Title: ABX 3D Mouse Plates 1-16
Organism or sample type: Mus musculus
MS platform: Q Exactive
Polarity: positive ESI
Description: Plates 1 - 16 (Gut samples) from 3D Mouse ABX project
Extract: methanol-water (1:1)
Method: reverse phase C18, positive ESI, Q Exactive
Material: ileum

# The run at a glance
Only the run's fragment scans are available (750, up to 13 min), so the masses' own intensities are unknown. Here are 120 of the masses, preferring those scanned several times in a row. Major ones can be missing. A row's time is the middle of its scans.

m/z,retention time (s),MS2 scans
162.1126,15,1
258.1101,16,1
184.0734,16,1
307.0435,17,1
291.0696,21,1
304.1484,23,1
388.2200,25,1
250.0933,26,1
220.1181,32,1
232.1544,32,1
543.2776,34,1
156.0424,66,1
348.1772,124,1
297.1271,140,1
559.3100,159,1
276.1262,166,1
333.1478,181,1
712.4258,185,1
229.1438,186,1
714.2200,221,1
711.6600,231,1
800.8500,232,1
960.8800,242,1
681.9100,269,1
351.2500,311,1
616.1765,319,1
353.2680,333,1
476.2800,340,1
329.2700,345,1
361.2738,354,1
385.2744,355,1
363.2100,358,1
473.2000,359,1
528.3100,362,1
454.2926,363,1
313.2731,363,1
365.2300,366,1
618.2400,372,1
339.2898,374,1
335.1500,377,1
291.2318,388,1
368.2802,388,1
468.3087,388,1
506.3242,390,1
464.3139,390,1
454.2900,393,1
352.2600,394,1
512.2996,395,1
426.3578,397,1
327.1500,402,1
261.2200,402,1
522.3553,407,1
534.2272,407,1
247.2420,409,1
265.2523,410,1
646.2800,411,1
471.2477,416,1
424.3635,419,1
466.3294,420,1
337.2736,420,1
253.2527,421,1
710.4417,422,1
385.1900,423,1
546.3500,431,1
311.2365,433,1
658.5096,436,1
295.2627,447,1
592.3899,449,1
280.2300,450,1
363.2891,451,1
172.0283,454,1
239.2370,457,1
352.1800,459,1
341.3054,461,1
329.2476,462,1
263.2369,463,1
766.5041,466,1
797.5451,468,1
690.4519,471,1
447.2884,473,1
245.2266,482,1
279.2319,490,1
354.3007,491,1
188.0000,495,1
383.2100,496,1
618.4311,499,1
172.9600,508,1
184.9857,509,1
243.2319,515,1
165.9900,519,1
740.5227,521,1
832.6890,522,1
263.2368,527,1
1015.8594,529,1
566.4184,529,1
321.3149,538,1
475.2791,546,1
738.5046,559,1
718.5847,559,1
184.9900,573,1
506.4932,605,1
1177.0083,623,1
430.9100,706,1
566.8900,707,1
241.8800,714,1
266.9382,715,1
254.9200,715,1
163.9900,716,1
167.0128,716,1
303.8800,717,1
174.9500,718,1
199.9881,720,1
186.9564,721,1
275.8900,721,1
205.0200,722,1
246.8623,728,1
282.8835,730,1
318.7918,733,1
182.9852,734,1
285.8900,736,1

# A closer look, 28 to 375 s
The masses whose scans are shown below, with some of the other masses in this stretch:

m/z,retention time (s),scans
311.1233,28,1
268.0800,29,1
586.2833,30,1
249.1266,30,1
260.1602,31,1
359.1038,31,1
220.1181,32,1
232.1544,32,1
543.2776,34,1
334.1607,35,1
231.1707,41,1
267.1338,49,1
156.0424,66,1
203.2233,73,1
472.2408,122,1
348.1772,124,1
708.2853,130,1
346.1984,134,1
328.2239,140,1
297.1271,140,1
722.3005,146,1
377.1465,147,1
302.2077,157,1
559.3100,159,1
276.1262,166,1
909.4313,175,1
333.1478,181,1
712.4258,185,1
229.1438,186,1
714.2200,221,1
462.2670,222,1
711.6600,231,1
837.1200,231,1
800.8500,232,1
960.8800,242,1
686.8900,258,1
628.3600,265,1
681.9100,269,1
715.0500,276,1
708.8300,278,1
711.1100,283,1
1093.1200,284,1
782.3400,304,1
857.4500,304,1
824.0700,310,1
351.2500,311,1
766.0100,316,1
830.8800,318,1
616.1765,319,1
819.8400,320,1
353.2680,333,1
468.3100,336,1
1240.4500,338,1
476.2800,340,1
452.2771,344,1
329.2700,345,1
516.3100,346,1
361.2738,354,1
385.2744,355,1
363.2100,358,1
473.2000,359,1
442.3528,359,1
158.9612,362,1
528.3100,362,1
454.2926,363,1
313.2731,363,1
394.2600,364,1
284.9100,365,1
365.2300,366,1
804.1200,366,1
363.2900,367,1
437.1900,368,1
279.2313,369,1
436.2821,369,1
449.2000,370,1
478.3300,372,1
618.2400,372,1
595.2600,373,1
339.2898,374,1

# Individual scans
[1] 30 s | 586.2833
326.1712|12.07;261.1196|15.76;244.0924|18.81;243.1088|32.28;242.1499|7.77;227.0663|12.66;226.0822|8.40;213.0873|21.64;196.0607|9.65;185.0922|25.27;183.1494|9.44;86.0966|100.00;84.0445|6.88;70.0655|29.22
Likely formula C24H39N7O10 ([M+H]+, ion C24H40N7O10+). (p = 0.99). Class: Polypeptides.
Ranked candidates for C24H39N7O10 [M+H]+: CCC(C)C(NC(=O)C1CCCN1C(=O)C(N)CC(=O)O)C(=O)NC(CCC(N)=O)C(=O)NC(CC(N)=O)C(=O)O (in silico), p=0.17; something else, p=0.83
Fragment ions: 70.0655: C4H8N+; 84.0445: C4H6NO+; 86.0966: C5H12N+; 183.1494: C10H19N2O+; 185.0922: C8H13N2O3+; 196.0607: C9H10NO4+; 213.0873: C9H13N2O4+; 226.0822: C9H12N3O4+; 227.0663: C9H11N2O5+; 242.1499: C11H20N3O3+; 243.1088: C9H15N4O4+; 244.0924: C9H14N3O5+; 261.1196: C9H17N4O5+; 326.1712: C15H24N3O5+

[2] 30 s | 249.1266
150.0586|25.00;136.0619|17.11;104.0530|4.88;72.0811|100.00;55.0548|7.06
C10H20N2O3S, [M+H]+, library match (level 2). SMILES CSCCC(NC(=O)C(N)C(C)C)C(=O)O.
Fragment ions: 55.0548: C4H7+; 72.0811: C4H10N+ valine immonium; 104.0530: C4H10NS+; 150.0586: C5H12NO2S+ (piece *NC(CCSC)C(=O)O)

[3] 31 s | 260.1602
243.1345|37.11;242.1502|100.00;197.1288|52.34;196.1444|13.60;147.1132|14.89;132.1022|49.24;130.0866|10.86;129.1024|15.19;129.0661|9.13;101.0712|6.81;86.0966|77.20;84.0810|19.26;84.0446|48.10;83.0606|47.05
Likely formula C11H21N3O4 ([M+H]+, ion C11H22N3O4+). (p = 0.97). Class: Carboxylic acids and derivatives.
Ranked candidates for C11H21N3O4 [M+H]+: Gln-Ile, CCC(C)C(NC(=O)C(N)CCC(N)=O)C(=O)O, p=0.10; Gln-Leu, CC(C)CC(NC(=O)C(N)CCC(N)=O)C(=O)O, p=0.06; something else, p=0.84
Fragment ions: 83.0606: C4H7N2+; 84.0446: C4H6NO+; 84.0810: C5H10N+; 86.0966: C5H12N+; 101.0712: C4H9N2O+; 129.0661: C5H9N2O2+; 129.1024: C6H13N2O+; 130.0866: C6H12NO2+; 132.1022: C6H14NO2+; 147.1132: C6H15N2O2+; 196.1444: C10H18N3O+; 197.1288: C10H17N2O2+; 242.1502: C11H20N3O3+; 243.1345: C11H19N2O4+

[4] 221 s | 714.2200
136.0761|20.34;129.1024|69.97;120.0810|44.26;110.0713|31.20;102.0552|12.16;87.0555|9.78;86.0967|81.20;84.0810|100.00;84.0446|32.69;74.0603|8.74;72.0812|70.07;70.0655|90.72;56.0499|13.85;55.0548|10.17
Low-mass fragments fit 136.0761 C8H10NO+, 129.1024 C6H13N2O+, 120.0810 C8H10N+, 110.0713 C5H8N3+, 102.0552 C4H8NO2+, 87.0555 C3H7N2O+, 86.0967 C5H12N+, 84.0810 C5H10N+, 84.0446 C4H6NO+, 74.0603 C3H8NO+, 72.0812 C4H10N+, 70.0655 C4H8N+, 56.0499 C3H6N+, 55.0548 C4H7+. Often a marker: 136.0761 (tyrosine immonium), 120.0810 (phenylalanine immonium), 110.0713 (histidine immonium); isomers are possible. Candidate ion formulas, none certain: C26H40N3O20+, score 0.24. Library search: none.

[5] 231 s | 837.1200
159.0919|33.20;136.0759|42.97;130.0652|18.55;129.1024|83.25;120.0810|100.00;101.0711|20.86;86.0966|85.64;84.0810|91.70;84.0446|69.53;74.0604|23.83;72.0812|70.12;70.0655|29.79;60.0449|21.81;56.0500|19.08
Low-mass fragments fit 159.0919 C10H11N2+, 136.0759 C8H10NO+, 130.0652 C9H8N+, 129.1024 C6H13N2O+, 120.0810 C8H10N+, 101.0711 C4H9N2O+, 86.0966 C5H12N+, 84.0810 C5H10N+, 84.0446 C4H6NO+, 74.0604 C3H8NO+, 72.0812 C4H10N+, 70.0655 C4H8N+, 60.0449 C2H6NO+, 56.0500 C3H6N+. Often a marker: 159.0919 (tryptophan immonium), 136.0759 (tyrosine immonium), 130.0652 (indole methylene); isomers are possible. No confident formula. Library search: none.

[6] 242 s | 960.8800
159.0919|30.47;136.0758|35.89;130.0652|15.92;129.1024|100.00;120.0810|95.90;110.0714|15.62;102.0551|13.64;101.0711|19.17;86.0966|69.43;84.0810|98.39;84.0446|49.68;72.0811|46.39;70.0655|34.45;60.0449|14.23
Low-mass fragments fit 159.0919 C10H11N2+, 136.0758 C8H10NO+, 130.0652 C9H8N+, 129.1024 C6H13N2O+, 120.0810 C8H10N+, 110.0714 C5H8N3+, 102.0551 C4H8NO2+, 101.0711 C4H9N2O+, 86.0966 C5H12N+, 84.0810 C5H10N+, 84.0446 C4H6NO+, 72.0811 C4H10N+, 70.0655 C4H8N+, 60.0449 C2H6NO+. Often a marker: 159.0919 (tryptophan immonium), 136.0758 (tyrosine immonium), 130.0652 (indole methylene); isomers are possible. No confident formula. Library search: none.

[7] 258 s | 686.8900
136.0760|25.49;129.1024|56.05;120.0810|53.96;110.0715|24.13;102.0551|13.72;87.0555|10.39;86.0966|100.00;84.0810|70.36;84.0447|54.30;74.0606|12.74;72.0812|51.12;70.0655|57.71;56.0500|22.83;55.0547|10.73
Low-mass fragments fit 136.0760 C8H10NO+, 129.1024 C6H13N2O+, 120.0810 C8H10N+, 110.0715 C5H8N3+, 102.0551 C4H8NO2+, 87.0555 C3H7N2O+, 86.0966 C5H12N+, 84.0810 C5H10N+, 84.0447 C4H6NO+, 74.0606 C3H8NO+, 72.0812 C4H10N+, 70.0655 C4H8N+, 56.0500 C3H6N+, 55.0547 C4H7+. Often a marker: 136.0760 (tyrosine immonium), 120.0810 (phenylalanine immonium), 110.0715 (histidine immonium); isomers are possible. No confident formula. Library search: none.

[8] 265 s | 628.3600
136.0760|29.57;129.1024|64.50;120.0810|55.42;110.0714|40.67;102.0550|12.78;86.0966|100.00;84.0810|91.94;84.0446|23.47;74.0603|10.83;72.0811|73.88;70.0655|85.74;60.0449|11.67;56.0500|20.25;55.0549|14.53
Low-mass fragments fit 136.0760 C8H10NO+, 129.1024 C6H13N2O+, 120.0810 C8H10N+, 110.0714 C5H8N3+, 102.0550 C4H8NO2+, 86.0966 C5H12N+, 84.0810 C5H10N+, 84.0446 C4H6NO+, 74.0603 C3H8NO+, 72.0811 C4H10N+, 70.0655 C4H8N+, 60.0449 C2H6NO+, 56.0500 C3H6N+, 55.0549 C4H7+. Often a marker: 136.0760 (tyrosine immonium), 120.0810 (phenylalanine immonium), 110.0714 (histidine immonium); isomers are possible. Candidate ion formulas, none certain: C34H50N3O8+, score 0.17. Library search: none.

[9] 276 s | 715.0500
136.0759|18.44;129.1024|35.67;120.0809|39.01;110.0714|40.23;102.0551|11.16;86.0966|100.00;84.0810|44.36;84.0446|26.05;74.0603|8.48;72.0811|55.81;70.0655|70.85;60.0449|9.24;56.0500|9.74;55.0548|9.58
Low-mass fragments fit 136.0759 C8H10NO+, 129.1024 C6H13N2O+, 120.0809 C8H10N+, 110.0714 C5H8N3+, 102.0551 C4H8NO2+, 86.0966 C5H12N+, 84.0810 C5H10N+, 84.0446 C4H6NO+, 74.0603 C3H8NO+, 72.0811 C4H10N+, 70.0655 C4H8N+, 60.0449 C2H6NO+, 56.0500 C3H6N+, 55.0548 C4H7+. Often a marker: 136.0759 (tyrosine immonium), 120.0809 (phenylalanine immonium), 110.0714 (histidine immonium); isomers are possible. No confident formula. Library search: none.

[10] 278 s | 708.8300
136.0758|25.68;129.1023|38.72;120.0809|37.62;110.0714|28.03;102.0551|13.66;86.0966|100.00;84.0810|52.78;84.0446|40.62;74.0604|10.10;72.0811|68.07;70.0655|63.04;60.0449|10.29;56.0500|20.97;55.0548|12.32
Low-mass fragments fit 136.0758 C8H10NO+, 129.1023 C6H13N2O+, 120.0809 C8H10N+, 110.0714 C5H8N3+, 102.0551 C4H8NO2+, 86.0966 C5H12N+, 84.0810 C5H10N+, 84.0446 C4H6NO+, 74.0604 C3H8NO+, 72.0811 C4H10N+, 70.0655 C4H8N+, 60.0449 C2H6NO+, 56.0500 C3H6N+, 55.0548 C4H7+. Often a marker: 136.0758 (tyrosine immonium), 120.0809 (phenylalanine immonium), 110.0714 (histidine immonium); isomers are possible. No confident formula. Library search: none.

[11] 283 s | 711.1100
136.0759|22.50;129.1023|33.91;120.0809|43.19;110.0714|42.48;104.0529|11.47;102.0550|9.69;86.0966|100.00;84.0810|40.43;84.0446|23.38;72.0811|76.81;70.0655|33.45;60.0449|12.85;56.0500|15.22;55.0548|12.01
Low-mass fragments fit 136.0759 C8H10NO+, 129.1023 C6H13N2O+, 120.0809 C8H10N+, 110.0714 C5H8N3+, 102.0550 C4H8NO2+, 86.0966 C5H12N+, 84.0810 C5H10N+, 84.0446 C4H6NO+, 72.0811 C4H10N+, 70.0655 C4H8N+, 60.0449 C2H6NO+, 56.0500 C3H6N+, 55.0548 C4H7+. Often a marker: 136.0759 (tyrosine immonium), 120.0809 (phenylalanine immonium), 110.0714 (histidine immonium); isomers are possible. No confident formula. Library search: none.

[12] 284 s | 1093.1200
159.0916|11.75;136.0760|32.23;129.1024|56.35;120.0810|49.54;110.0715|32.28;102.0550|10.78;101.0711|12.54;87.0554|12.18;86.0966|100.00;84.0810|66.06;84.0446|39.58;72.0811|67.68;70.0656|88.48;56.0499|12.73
Low-mass fragments fit 159.0916 C10H11N2+, 136.0760 C8H10NO+, 129.1024 C6H13N2O+, 120.0810 C8H10N+, 110.0715 C5H8N3+, 102.0550 C4H8NO2+, 101.0711 C4H9N2O+, 87.0554 C3H7N2O+, 86.0966 C5H12N+, 84.0810 C5H10N+, 84.0446 C4H6NO+, 72.0811 C4H10N+, 70.0656 C4H8N+, 56.0499 C3H6N+. Often a marker: 136.0760 (tyrosine immonium), 120.0810 (phenylalanine immonium), 110.0715 (histidine immonium); isomers are possible. No confident formula. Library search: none.

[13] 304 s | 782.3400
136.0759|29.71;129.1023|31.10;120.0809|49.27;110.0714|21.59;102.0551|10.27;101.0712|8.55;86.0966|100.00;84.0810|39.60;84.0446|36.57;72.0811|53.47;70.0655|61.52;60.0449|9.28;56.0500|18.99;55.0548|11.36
Low-mass fragments fit 136.0759 C8H10NO+, 129.1023 C6H13N2O+, 120.0809 C8H10N+, 110.0714 C5H8N3+, 102.0551 C4H8NO2+, 101.0712 C4H9N2O+, 86.0966 C5H12N+, 84.0810 C5H10N+, 84.0446 C4H6NO+, 72.0811 C4H10N+, 70.0655 C4H8N+, 60.0449 C2H6NO+, 56.0500 C3H6N+, 55.0548 C4H7+. Often a marker: 136.0759 (tyrosine immonium), 120.0809 (phenylalanine immonium), 110.0714 (histidine immonium); isomers are possible. No confident formula. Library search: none.

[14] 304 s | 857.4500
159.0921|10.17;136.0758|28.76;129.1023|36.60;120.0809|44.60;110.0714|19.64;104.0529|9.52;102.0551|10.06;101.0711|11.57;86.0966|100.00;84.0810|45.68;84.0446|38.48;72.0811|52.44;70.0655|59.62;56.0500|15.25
Low-mass fragments fit 159.0921 C10H11N2+, 136.0758 C8H10NO+, 129.1023 C6H13N2O+, 120.0809 C8H10N+, 110.0714 C5H8N3+, 102.0551 C4H8NO2+, 101.0711 C4H9N2O+, 86.0966 C5H12N+, 84.0810 C5H10N+, 84.0446 C4H6NO+, 72.0811 C4H10N+, 70.0655 C4H8N+, 56.0500 C3H6N+. Often a marker: 136.0758 (tyrosine immonium), 120.0809 (phenylalanine immonium), 110.0714 (histidine immonium); isomers are possible. No confident formula. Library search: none.

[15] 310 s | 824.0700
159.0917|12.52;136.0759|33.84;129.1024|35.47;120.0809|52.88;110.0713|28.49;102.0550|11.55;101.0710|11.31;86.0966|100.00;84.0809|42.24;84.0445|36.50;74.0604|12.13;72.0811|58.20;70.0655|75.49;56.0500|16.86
Low-mass fragments fit 159.0917 C10H11N2+, 136.0759 C8H10NO+, 129.1024 C6H13N2O+, 120.0809 C8H10N+, 110.0713 C5H8N3+, 102.0550 C4H8NO2+, 101.0710 C4H9N2O+, 86.0966 C5H12N+, 84.0809 C5H10N+, 84.0445 C4H6NO+, 74.0604 C3H8NO+, 72.0811 C4H10N+, 70.0655 C4H8N+, 56.0500 C3H6N+. Often a marker: 136.0759 (tyrosine immonium), 120.0809 (phenylalanine immonium), 110.0713 (histidine immonium); isomers are possible. No confident formula. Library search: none.

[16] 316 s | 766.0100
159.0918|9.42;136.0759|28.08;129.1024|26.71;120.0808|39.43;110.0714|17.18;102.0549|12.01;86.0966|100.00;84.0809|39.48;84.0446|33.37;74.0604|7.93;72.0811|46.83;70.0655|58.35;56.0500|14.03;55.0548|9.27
Low-mass fragments fit 159.0918 C10H11N2+, 136.0759 C8H10NO+, 129.1024 C6H13N2O+, 120.0808 C8H10N+, 110.0714 C5H8N3+, 102.0549 C4H8NO2+, 86.0966 C5H12N+, 84.0809 C5H10N+, 84.0446 C4H6NO+, 74.0604 C3H8NO+, 72.0811 C4H10N+, 70.0655 C4H8N+, 56.0500 C3H6N+, 55.0548 C4H7+. Often a marker: 136.0759 (tyrosine immonium), 120.0808 (phenylalanine immonium), 110.0714 (histidine immonium); isomers are possible. No confident formula. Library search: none.

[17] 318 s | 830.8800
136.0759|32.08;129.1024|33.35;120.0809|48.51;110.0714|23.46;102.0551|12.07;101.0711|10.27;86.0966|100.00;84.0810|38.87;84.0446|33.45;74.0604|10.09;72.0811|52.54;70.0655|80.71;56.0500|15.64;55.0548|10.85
Low-mass fragments fit 136.0759 C8H10NO+, 129.1024 C6H13N2O+, 120.0809 C8H10N+, 110.0714 C5H8N3+, 102.0551 C4H8NO2+, 101.0711 C4H9N2O+, 86.0966 C5H12N+, 84.0810 C5H10N+, 84.0446 C4H6NO+, 74.0604 C3H8NO+, 72.0811 C4H10N+, 70.0655 C4H8N+, 56.0500 C3H6N+, 55.0548 C4H7+. Often a marker: 136.0759 (tyrosine immonium), 120.0809 (phenylalanine immonium), 110.0714 (histidine immonium); isomers are possible. No confident formula. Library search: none.

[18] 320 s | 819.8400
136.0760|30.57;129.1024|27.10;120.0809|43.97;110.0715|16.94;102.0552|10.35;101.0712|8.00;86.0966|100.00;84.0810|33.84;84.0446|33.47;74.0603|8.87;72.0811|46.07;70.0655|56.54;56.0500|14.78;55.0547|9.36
Low-mass fragments fit 136.0760 C8H10NO+, 129.1024 C6H13N2O+, 120.0809 C8H10N+, 110.0715 C5H8N3+, 102.0552 C4H8NO2+, 101.0712 C4H9N2O+, 86.0966 C5H12N+, 84.0810 C5H10N+, 84.0446 C4H6NO+, 74.0603 C3H8NO+, 72.0811 C4H10N+, 70.0655 C4H8N+, 56.0500 C3H6N+, 55.0547 C4H7+. Often a marker: 136.0760 (tyrosine immonium), 120.0809 (phenylalanine immonium), 110.0715 (histidine immonium); isomers are possible. No confident formula. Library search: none.

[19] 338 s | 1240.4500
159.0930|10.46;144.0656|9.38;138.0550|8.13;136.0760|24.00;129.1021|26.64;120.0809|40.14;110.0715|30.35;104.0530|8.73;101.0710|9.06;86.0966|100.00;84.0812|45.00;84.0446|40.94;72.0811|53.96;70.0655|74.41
Low-mass fragments fit 144.0656 C6H10NO3+, 138.0550 C7H8NO2+, 136.0760 C8H10NO+, 120.0809 C8H10N+, 110.0715 C5H8N3+, 101.0710 C4H9N2O+, 86.0966 C5H12N+, 84.0812 C5H10N+, 84.0446 C4H6NO+, 72.0811 C4H10N+, 70.0655 C4H8N+. Often a marker: 136.0760 (tyrosine immonium), 120.0809 (phenylalanine immonium), 110.0715 (histidine immonium); isomers are possible. No confident formula. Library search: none.

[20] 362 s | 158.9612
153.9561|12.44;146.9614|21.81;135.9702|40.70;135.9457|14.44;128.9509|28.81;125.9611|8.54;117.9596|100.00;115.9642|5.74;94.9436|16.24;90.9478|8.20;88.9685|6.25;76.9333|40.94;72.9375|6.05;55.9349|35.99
Likely inorganic or metal-containing ion. (p = 0.80)

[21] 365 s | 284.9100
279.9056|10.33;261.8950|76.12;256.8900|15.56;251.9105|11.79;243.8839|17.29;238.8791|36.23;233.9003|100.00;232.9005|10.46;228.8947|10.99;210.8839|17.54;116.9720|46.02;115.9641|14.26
Likely inorganic or metal-containing ion. (p = 0.80)

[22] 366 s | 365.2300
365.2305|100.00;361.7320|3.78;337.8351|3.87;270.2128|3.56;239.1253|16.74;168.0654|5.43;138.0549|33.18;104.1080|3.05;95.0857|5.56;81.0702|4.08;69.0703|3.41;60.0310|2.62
Low-mass fragments fit 138.0549 C7H8NO2+, 95.0857 C7H11+, 81.0702 C6H9+, 69.0703 C5H9+. No confident formula. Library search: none.

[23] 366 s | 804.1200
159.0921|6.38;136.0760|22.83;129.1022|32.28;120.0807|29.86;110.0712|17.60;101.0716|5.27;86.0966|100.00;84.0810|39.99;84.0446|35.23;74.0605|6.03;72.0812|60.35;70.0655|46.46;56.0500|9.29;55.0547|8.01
Low-mass fragments fit 159.0921 C10H11N2+, 136.0760 C8H10NO+, 129.1022 C6H13N2O+, 120.0807 C8H10N+, 110.0712 C5H8N3+, 101.0716 C4H9N2O+, 86.0966 C5H12N+, 84.0810 C5H10N+, 84.0446 C4H6NO+, 74.0605 C3H8NO+, 72.0812 C4H10N+, 70.0655 C4H8N+, 56.0500 C3H6N+, 55.0547 C4H7+. Often a marker: 136.0760 (tyrosine immonium), 120.0807 (phenylalanine immonium), 110.0712 (histidine immonium); isomers are possible. No confident formula. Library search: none.

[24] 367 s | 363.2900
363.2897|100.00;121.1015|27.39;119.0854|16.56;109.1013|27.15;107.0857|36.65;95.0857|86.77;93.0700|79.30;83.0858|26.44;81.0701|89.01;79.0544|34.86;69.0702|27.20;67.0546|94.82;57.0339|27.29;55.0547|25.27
Likely formula C23H40O4 ([M+H-H2O]+, ion C23H39O3+). (p = 0.75).
Fragment ions: 55.0547: C4H7+; 57.0339: C3H5O+; 67.0546: C5H7+; 69.0702: C5H9+; 79.0544: C6H7+; 81.0701: C6H9+; 83.0858: C6H11+; 93.0700: C7H9+; 95.0857: C7H11+; 107.0857: C8H11+; 109.1013: C8H13+; 119.0854: C9H11+; 121.1015: C9H13+; 363.2897: C23H39O3+ (precursor)

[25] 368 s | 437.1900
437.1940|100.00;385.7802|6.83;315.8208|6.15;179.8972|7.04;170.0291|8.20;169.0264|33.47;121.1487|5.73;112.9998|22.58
Candidate ion formulas, none certain: C19H30N2NaO8+, score 0.09. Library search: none.

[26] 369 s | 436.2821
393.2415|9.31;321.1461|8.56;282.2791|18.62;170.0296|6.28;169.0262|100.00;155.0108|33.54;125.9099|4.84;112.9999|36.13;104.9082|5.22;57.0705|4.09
Best ion formula, uncertain: C21H43NO6P+. (p = 0.63).
Fragment ions: 57.0705: C4H9+; 112.9999: CH6O4P+; 155.0108: C3H8O5P+; 169.0262: C4H10O5P+; 282.2791: C18H36NO+; 321.1461: C14H26O6P+; 393.2415: C19H38O6P+

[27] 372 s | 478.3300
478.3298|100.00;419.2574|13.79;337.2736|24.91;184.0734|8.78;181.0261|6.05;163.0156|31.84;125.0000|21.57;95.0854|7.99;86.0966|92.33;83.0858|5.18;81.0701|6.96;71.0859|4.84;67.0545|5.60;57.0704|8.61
Likely the lipid LPC 16:0 (C24H50NO7P, [M+H-H2O]+). (p = 0.80).
Fragment ions: 57.0704: C4H9+; 67.0545: C5H7+; 71.0859: C5H11+; 81.0701: C6H9+; 83.0858: C6H11+; 86.0966: C5H12N+; 95.0854: C7H11+; 125.0000: C2H6O4P+; 163.0156: C5H8O4P+; 181.0261: C5H10O5P+; 184.0734: C5H15NO4P+; 337.2736: C21H37O3+; 419.2574: C21H40O6P+; 478.3298: C24H49NO6P+ (precursor)

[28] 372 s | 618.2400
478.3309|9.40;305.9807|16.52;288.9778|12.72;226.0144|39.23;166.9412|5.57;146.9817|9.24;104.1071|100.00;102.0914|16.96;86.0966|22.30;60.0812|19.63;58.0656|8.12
Low-mass fragments fit 104.1071 C5H14NO+, 102.0914 C5H12NO+, 86.0966 C5H12N+, 60.0812 C3H10N+, 58.0656 C3H8N+. Often a marker: 104.1071 (choline); isomers are possible. No confident formula. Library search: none.

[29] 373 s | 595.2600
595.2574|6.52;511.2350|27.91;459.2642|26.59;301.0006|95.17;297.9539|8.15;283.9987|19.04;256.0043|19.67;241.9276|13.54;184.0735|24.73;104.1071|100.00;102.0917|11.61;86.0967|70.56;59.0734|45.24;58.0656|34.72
Low-mass fragments fit 104.1071 C5H14NO+, 102.0917 C5H12NO+, 86.0967 C5H12N+, 58.0656 C3H8N+. Often a marker: 104.1071 (choline); isomers are possible. No confident formula. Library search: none.

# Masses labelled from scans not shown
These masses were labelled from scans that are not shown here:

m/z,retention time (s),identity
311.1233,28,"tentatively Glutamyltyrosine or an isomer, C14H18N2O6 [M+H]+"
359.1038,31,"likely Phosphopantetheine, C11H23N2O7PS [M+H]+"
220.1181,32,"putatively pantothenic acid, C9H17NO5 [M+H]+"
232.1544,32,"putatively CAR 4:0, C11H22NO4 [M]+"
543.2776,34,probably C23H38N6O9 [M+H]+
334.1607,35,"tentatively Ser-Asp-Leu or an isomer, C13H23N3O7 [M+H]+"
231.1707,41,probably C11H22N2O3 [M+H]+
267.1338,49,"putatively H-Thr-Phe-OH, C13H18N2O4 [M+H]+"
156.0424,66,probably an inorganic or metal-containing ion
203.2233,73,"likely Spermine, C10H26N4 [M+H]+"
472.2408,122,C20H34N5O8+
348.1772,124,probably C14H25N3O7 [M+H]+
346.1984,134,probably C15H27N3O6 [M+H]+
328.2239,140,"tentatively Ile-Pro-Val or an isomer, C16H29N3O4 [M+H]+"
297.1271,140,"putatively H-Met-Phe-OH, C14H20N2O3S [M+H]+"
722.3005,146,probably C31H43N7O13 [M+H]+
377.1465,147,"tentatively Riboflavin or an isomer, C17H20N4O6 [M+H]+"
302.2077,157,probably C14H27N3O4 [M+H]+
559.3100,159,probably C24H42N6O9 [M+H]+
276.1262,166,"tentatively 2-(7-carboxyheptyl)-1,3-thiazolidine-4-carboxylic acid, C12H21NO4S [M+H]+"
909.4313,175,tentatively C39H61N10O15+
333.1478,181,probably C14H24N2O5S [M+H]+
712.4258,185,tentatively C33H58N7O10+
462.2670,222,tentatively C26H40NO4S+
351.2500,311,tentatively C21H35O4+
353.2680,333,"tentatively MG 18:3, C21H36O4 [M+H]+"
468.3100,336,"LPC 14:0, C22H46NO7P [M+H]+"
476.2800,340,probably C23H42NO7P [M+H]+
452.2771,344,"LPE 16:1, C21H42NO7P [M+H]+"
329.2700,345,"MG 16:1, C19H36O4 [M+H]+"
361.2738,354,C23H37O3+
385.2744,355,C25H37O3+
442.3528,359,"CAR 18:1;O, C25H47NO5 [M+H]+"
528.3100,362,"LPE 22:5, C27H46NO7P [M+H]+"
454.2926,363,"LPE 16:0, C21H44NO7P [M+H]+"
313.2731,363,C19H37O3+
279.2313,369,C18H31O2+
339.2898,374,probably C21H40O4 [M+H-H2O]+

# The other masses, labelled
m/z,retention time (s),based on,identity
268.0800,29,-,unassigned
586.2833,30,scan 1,probably C24H39N7O10 [M+H]+
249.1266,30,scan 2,"putatively CSCCC(NC(=O)C(N)C(C)C)C(=O)O, C10H20N2O3S [M+H]+"
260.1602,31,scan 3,probably C11H21N3O4 [M+H]+
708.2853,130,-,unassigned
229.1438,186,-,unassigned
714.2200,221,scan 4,unassigned
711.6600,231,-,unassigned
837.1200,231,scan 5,unassigned
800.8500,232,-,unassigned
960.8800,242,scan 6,unassigned
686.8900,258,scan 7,unassigned
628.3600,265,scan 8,unassigned
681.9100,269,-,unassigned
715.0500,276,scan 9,unassigned
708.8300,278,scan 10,unassigned
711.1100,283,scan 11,unassigned
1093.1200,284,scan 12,unassigned
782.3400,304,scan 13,unassigned
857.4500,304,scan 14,unassigned
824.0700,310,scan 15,unassigned
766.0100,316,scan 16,unassigned
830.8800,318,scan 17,unassigned
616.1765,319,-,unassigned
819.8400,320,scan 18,unassigned
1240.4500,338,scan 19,unassigned
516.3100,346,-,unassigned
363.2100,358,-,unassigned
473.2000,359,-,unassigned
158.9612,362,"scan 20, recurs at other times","probably an inorganic or metal-containing ion (perhaps background, or a peak's tail)"
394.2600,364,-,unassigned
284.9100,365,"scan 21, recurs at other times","probably an inorganic or metal-containing ion (perhaps background, or a peak's tail)"
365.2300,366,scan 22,unassigned
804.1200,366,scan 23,unassigned
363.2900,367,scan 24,probably C23H40O4 [M+H-H2O]+
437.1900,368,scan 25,unassigned
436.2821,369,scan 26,tentatively C21H43NO6P+
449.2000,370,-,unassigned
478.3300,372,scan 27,"likely LPC 16:0, C24H50NO7P [M+H-H2O]+"
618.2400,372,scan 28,unassigned
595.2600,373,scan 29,unassigned